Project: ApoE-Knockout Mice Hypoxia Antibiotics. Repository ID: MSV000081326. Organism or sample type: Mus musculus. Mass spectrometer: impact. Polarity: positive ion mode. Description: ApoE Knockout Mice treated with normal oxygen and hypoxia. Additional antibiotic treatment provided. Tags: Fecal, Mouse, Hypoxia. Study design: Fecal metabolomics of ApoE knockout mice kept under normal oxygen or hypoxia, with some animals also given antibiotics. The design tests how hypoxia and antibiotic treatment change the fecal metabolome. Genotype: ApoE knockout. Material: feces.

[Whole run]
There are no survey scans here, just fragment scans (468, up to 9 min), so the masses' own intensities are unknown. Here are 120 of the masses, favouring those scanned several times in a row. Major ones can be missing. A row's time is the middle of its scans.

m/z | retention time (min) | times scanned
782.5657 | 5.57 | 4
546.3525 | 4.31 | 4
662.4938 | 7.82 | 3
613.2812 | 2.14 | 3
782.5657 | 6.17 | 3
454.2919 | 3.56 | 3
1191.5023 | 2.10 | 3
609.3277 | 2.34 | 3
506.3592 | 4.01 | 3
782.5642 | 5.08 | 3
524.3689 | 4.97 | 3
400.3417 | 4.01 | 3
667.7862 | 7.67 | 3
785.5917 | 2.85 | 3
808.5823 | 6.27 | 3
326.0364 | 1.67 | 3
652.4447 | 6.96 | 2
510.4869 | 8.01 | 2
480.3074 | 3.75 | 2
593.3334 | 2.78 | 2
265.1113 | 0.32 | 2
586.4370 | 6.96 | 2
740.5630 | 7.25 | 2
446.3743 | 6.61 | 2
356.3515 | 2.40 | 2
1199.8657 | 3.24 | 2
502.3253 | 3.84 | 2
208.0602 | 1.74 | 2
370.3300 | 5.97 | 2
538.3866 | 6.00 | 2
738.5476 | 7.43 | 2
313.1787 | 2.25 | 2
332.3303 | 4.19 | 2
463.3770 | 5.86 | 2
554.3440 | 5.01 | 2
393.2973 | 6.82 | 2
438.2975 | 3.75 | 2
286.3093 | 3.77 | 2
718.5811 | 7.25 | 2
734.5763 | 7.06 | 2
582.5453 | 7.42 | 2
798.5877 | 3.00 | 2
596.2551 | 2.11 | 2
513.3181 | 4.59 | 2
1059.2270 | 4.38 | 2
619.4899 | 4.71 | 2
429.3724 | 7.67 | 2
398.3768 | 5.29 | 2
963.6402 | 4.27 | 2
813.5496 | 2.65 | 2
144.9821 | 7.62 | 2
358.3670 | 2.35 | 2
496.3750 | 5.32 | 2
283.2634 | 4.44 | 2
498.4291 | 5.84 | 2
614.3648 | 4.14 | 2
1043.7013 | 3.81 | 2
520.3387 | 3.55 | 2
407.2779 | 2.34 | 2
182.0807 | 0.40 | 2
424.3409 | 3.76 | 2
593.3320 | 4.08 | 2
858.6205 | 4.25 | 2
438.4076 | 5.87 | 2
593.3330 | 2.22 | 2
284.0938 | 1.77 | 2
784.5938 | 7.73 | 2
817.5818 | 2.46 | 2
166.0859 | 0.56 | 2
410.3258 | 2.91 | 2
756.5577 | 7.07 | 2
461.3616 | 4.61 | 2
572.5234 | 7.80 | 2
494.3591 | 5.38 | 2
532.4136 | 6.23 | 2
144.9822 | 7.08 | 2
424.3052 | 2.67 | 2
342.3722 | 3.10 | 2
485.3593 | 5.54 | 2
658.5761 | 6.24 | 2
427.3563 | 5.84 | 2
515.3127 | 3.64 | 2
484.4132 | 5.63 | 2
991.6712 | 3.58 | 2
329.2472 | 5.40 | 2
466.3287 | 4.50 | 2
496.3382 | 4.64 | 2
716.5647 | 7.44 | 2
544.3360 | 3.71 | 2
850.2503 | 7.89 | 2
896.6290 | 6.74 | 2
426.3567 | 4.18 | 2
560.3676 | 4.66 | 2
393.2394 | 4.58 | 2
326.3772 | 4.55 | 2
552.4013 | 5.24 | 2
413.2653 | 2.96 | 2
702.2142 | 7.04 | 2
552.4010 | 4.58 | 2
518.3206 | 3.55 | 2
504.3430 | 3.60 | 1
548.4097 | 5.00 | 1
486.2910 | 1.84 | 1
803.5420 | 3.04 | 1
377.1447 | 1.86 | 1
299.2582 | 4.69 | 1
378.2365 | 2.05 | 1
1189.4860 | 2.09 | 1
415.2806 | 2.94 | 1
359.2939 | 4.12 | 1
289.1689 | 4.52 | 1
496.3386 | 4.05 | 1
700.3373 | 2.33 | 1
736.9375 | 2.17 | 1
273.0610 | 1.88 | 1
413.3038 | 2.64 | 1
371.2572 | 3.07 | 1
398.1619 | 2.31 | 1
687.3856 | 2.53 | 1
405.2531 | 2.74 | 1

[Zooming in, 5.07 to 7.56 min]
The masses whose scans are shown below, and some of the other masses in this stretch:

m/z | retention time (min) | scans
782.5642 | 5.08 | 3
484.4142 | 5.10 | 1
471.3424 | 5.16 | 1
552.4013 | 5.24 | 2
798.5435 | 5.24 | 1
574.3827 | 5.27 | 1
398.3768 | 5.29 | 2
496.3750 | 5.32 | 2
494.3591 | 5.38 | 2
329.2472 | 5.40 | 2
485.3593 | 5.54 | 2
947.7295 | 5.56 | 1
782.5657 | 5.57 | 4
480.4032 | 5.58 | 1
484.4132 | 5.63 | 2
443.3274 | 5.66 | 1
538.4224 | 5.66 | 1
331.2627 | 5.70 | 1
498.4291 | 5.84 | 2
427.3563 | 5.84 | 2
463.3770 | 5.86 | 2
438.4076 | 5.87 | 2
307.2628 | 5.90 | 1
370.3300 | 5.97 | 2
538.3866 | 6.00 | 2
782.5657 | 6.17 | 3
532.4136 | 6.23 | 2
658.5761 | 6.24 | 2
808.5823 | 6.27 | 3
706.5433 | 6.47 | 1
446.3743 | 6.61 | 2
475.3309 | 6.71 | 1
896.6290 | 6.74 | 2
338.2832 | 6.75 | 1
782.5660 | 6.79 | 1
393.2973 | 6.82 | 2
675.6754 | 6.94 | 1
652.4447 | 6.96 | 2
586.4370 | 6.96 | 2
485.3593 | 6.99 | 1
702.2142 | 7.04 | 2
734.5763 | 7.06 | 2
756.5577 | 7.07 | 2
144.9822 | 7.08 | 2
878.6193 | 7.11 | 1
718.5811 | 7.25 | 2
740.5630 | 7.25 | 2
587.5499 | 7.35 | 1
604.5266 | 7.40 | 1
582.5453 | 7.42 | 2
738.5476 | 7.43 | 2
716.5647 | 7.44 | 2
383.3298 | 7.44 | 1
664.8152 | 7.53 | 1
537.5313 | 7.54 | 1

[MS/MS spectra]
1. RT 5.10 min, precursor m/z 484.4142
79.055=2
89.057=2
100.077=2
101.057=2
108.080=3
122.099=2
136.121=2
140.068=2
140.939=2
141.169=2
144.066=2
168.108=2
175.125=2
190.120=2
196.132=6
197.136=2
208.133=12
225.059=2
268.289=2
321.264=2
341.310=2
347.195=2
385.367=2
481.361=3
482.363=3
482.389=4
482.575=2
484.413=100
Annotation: Low-mass fragments fit 108.080 C7H10N+.

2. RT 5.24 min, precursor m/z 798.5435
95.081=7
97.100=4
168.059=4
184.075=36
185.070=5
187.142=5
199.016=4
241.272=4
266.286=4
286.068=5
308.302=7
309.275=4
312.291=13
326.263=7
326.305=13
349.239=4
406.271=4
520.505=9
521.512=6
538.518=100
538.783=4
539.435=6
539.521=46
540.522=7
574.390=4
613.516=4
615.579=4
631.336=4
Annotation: Fragments: 538.518 C34H68NO3+, 326.305 C20H40NO2+, 184.075 C12H10NO+. Ion C40H81NO12P+, likely [M+H]+ of C40H80NO12P; structure open. Estimated probability 0.91.

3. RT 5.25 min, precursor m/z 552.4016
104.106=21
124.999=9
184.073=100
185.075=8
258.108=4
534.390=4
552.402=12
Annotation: Peaks explained: 184.073 C5H15NO4P+, 104.106 C5H14NO+. Lipid: LPC 20:0 (C28H58NO7P, [M+H]+).

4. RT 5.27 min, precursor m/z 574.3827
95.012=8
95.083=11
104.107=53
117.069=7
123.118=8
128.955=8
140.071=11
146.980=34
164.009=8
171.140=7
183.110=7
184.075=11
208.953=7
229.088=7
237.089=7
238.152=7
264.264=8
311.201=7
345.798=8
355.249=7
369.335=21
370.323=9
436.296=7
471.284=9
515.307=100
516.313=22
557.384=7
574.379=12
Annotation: Appears at about the same time as scan 3, and together they fit one molecule, C28H58NO7P, as [M+H]+ there and [M+Na]+ here. Assigned product ions: 515.307 C25H49NaO7P+, 369.335 C23H45O3+, 104.107 C5H14NO+. Tentatively the lipid LPC 20:0 (C28H58NO7P, [M+Na]+). Estimated probability 0.59.

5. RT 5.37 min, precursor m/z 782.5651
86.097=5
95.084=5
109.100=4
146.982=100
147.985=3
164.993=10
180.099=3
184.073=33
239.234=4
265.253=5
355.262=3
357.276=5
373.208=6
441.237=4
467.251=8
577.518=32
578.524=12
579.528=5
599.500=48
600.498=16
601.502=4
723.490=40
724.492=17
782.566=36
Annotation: Ion C42H82NNaO8P+, likely [M+Na]+ of C42H82NO8P; structure open. Estimated probability 0.95.

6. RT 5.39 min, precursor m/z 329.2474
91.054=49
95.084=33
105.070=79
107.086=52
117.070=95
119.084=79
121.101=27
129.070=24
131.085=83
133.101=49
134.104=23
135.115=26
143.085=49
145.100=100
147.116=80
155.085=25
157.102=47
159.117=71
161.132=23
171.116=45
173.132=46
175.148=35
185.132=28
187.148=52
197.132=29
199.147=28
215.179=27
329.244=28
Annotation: Fragment formulas: 147.116 C11H15+, 145.100 C11H13+, 131.085 C10H11+, 117.070 C9H9+. Level 3: C22H32O2 | [M+H]+ | FA 22:6 or isomer.

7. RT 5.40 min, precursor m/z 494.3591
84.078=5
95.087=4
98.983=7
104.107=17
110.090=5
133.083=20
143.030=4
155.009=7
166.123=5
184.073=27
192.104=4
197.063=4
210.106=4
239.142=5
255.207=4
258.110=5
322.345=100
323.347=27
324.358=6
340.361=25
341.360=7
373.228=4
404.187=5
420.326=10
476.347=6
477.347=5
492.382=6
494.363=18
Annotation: Assigned product ions: 322.345 C22H44N+, 184.073 C5H15NO4P+. Ion C25H53NO6P+, likely [M+H]+ of C25H52NO6P; structure open. Estimated probability 0.94.

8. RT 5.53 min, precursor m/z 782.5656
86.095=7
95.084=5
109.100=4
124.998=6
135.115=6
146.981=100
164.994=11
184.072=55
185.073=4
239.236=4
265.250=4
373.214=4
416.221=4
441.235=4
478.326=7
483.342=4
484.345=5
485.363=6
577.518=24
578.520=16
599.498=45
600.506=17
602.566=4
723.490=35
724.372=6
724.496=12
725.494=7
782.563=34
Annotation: Peaks explained: 723.490 C39H73NaO8P+, 146.981 C2H5NaO4P+. Ion C42H82NNaO8P+, likely [M+Na]+ of C42H82NO8P; structure open. Estimated probability 0.94.

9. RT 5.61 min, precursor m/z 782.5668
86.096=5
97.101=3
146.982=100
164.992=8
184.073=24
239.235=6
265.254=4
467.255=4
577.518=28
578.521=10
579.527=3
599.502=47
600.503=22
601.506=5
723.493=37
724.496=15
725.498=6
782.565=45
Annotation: Assigned ions: 723.493 C39H73NaO8P+, 599.502 C39H67O4+, 577.518 C37H69O4+, 239.235 C16H31O+, 164.992 C2H7NaO5P+, 146.982 C2H5NaO4P+. Ion C42H82NNaO8P+, likely [M+Na]+ of C42H82NO8P; structure open. Estimated probability 0.95.

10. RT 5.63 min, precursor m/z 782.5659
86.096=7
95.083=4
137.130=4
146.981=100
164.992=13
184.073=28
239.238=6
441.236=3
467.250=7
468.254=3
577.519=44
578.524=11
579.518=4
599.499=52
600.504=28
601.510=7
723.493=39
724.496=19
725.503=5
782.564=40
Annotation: Assigned product ions: 723.493 C39H73NaO8P+, 146.981 C2H5NaO4P+. Ion C42H82NNaO8P+, likely [M+Na]+ of C42H82NO8P; structure open. Estimated probability 0.95.

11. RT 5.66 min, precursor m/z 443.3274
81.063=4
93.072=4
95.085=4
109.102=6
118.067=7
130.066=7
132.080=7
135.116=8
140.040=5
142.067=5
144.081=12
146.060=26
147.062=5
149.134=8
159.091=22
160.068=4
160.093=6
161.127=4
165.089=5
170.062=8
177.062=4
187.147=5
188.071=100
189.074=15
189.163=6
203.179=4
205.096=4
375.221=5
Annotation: Ion formula probably C27H43N2O3+. This scan alone may not settle the call. Estimated probability 0.81.

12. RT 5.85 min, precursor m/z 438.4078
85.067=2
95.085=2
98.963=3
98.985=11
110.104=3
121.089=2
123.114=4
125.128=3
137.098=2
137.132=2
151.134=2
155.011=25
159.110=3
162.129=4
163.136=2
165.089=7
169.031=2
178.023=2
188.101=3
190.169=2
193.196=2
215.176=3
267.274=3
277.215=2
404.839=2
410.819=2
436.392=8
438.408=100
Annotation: Low-mass fragments fit 137.132 C10H17+, 95.085 C7H11+.

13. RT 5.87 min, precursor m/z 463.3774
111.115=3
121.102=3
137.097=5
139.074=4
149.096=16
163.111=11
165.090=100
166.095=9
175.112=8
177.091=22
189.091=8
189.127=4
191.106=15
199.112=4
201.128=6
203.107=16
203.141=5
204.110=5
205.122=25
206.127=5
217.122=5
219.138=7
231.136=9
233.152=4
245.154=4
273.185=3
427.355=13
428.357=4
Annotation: Assigned product ions: 205.122 C13H17O2+, 203.107 C13H15O2+, 191.106 C12H15O2+, 177.091 C11H13O2+, 165.090 C10H13O2+, 149.096 C10H13O+. Ion C29H51O4+, likely [M+H]+ of C29H50O4; structure open. Estimated probability 0.97. Class: Prenol lipids.
Structure candidates for C29H50O4 [M+H]+, most likely first: Cc1c(C)c2c(c(C)c1O)CCC(C)(CCCC(C)CCCC(C)(O)CCCC(C)(C)O)O2: 22% | Cc1c(C)c2c(c(C)c1O)CCC(C)(CCCC(C)CC(O)CC(C)CCCC(C)(C)O)O2: 5% | CC1=C(C)C(=O)C(CCC(C)(O)CCCC(C)CCCC(C)CCCC(C)CO)=C(C)C1=O: 4% | something else: 69%

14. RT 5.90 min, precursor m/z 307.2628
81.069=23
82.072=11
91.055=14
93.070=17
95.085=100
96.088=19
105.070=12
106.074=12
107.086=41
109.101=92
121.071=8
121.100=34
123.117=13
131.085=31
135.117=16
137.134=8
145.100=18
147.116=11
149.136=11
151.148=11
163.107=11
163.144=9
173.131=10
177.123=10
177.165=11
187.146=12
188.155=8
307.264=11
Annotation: Peaks explained: 109.101 C8H13+, 95.085 C7H11+. The ion is C20H35O2+. Estimated probability 1.00.

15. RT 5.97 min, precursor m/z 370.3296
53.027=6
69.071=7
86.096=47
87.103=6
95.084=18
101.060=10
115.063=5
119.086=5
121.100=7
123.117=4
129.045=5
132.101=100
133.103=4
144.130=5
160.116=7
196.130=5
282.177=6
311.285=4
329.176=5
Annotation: Peaks explained: 132.101 C6H14NO2+, 86.096 C5H12N+. [M+H]+ of C22H43NO3. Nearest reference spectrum Leu-C16:0, CCCCCCCCCCCCCCCC(=O)NC(CC(C)C)C(=O)O; the fit is partial, so an isomer is as likely. Chain isomers are possible.

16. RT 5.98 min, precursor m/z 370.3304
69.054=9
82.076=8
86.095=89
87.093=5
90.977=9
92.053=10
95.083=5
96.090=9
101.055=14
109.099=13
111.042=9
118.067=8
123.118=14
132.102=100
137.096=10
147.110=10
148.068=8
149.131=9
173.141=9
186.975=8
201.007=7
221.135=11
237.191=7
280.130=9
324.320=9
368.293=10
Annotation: Assigned product ions: 137.096 C9H13O+, 132.102 C6H14NO2+, 86.095 C5H12N+. The ion is C22H44NO3+. Estimated probability 1.00.

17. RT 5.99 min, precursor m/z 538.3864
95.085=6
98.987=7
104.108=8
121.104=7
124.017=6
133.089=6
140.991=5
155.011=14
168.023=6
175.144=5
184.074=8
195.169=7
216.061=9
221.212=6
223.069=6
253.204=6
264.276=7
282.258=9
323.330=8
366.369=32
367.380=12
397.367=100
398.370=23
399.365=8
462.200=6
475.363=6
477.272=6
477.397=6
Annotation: Fragments: 397.367 C25H49O3+, 323.330 C22H43O+, 95.085 C7H11+. The ion is C27H57NO7P+. Estimated probability 0.94.

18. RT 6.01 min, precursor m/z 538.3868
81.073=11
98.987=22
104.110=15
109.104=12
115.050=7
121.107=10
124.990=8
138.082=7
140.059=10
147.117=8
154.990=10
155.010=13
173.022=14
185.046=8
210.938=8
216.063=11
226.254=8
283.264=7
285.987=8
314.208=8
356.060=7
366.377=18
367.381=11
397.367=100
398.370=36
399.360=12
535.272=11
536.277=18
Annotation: Assigned product ions: 397.367 C25H49O3+, 216.063 C5H15NO6P+, 155.010 C3H8O5P+. Level 3: LPE 22:0 | C27H56NO7P | [M+H]+.

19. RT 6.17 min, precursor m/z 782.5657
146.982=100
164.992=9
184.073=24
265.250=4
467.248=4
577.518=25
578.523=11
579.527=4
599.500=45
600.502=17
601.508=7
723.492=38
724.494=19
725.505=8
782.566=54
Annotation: Fragments: 725.505 C39H75NaO8P+, 723.492 C39H73NaO8P+, 577.518 C37H69O4+, 164.992 C2H7NaO5P+, 146.982 C2H5NaO4P+. Ion C42H82NNaO8P+, likely [M+Na]+ of C42H82NO8P; structure open. Estimated probability 0.96. Class: Glycerophospholipids.

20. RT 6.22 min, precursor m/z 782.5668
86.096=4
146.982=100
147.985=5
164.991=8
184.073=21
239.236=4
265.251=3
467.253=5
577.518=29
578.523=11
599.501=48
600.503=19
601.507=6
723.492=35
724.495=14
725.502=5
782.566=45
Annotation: Fragment formulas: 723.492 C39H73NaO8P+, 577.518 C37H69O4+, 467.253 C23H41NaO6P+, 164.991 C2H7NaO5P+, 146.982 C2H5NaO4P+, 86.096 C5H12N+. Ion C42H82NNaO8P+, likely [M+Na]+ of C42H82NO8P; structure open. Estimated probability 0.96.

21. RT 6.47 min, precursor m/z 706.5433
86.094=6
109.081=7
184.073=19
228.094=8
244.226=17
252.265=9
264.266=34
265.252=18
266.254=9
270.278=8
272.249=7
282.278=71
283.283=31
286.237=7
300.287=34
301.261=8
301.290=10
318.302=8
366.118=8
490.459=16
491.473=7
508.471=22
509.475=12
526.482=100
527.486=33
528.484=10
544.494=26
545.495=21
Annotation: Fragment formulas: 526.482 C32H64NO4+, 300.287 C18H38NO2+, 282.278 C18H36NO+, 264.266 C18H34N+. Ion C38H76NO10+, likely [M+H]+ of C38H75NO10; structure open. Estimated probability 0.96.

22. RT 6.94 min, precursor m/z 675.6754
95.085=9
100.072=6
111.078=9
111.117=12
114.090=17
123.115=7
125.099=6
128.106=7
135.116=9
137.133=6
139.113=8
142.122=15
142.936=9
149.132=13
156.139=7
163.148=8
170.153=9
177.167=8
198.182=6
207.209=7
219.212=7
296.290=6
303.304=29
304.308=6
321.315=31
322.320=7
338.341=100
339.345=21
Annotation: Assigned ions: 338.341 C22H44NO+, 321.315 C22H41O+. The ion is C44H87N2O2+. Estimated probability 0.99.

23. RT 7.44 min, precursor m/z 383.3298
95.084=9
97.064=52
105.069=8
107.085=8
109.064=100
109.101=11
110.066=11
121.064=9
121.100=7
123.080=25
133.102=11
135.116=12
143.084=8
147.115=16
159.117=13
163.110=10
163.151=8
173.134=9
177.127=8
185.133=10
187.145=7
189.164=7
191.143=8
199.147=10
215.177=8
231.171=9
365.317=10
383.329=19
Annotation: Assigned product ions: 159.117 C12H15+, 135.116 C10H15+, 123.080 C8H11O+, 109.101 C8H13+, 109.064 C7H9O+, 97.064 C6H9O+. The ion is C27H43O+. Estimated probability 1.00.

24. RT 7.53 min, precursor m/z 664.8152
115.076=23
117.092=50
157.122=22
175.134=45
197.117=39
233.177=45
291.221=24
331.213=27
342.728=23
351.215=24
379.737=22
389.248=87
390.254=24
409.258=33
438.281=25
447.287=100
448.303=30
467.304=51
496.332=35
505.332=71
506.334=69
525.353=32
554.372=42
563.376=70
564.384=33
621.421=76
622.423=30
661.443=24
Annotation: Low-mass fragments fit 157.122 C9H17O2+, 115.076 C6H11O2+.

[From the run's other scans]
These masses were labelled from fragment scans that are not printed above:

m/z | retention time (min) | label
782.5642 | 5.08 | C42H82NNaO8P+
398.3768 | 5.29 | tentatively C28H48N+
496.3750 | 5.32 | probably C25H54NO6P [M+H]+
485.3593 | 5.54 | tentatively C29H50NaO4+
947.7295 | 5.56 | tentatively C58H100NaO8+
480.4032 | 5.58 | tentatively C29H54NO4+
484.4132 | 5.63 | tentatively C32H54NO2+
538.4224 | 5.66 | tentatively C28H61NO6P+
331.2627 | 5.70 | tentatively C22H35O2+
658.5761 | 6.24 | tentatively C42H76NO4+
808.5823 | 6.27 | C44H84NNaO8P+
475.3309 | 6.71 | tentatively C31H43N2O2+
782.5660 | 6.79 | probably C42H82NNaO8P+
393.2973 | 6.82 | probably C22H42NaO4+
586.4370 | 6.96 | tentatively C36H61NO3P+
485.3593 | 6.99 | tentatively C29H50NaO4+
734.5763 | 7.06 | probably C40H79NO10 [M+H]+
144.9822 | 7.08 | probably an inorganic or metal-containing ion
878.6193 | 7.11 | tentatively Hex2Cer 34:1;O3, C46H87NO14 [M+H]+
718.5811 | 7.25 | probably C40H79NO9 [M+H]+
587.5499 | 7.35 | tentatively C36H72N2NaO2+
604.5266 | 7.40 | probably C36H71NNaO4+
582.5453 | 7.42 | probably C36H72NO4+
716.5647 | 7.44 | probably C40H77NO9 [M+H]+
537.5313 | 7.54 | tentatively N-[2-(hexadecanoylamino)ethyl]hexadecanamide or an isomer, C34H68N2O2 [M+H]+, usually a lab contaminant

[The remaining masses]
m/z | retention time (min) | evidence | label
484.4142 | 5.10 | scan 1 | unassigned
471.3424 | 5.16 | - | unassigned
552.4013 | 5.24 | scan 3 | LPC 20:0, C28H58NO7P [M+H]+
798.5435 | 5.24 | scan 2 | probably C40H80NO12P [M+H]+
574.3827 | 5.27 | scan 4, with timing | probably [M+Na]+ of the molecule that gives 552.4013 (LPC 20:0)
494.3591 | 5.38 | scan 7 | probably C25H52NO6P [M+H]+
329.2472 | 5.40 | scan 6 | tentatively FA 22:6 or an isomer, C22H32O2 [M+H]+
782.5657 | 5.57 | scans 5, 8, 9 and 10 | probably C42H82NO8P [M+Na]+
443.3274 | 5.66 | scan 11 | tentatively C27H43N2O3+
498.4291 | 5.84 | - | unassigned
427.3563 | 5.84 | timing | probably [M+H-2H2O]+ of the molecule that gives 463.3770 (C29H50O4)
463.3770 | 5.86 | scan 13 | probably C29H50O4 [M+H]+
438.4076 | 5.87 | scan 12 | unassigned
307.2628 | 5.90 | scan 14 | C20H35O2+
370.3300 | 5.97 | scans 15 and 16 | tentatively Leu-C16:0 or an isomer, C22H43NO3 [M+H]+
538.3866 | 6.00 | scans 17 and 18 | LPE 22:0, C27H56NO7P [M+H]+
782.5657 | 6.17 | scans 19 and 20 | probably C42H82NO8P [M+Na]+
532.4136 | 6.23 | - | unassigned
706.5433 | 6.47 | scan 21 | probably C38H75NO10 [M+H]+
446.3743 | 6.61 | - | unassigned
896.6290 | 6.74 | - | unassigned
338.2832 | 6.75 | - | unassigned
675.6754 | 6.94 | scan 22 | C44H87N2O2+
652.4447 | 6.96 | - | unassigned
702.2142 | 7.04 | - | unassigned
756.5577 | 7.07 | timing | probably [M+Na]+ of the molecule that gives 734.5763 (C40H79NO10)
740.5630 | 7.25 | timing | probably [M+Na]+ of the molecule that gives 718.5811 (C40H79NO9)
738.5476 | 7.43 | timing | probably [M+Na]+ of the molecule that gives 716.5647 (C40H77NO9)
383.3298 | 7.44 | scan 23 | C27H43O+
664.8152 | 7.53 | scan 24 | unassigned

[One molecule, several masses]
- At 5.24 min, 2 masses probably come from one molecule, LPC 20:0 (C28H58NO7P): 552.4013 [M+H]+ and 574.3827 [M+Na]+.
- At 5.86 min, 2 masses probably come from one molecule, C29H50O4: 463.3770 [M+H]+ and 427.3563 [M+H-2H2O]+.
- At 7.06 min, 2 masses probably come from one molecule, C40H79NO10: 734.5763 [M+H]+ and 756.5577 [M+Na]+.
- At 7.25 min, 2 masses probably come from one molecule, C40H79NO9: 718.5811 [M+H]+ and 740.5630 [M+Na]+.
- At 7.44 min, 2 masses probably come from one molecule, C40H77NO9: 716.5647 [M+H]+ and 738.5476 [M+Na]+.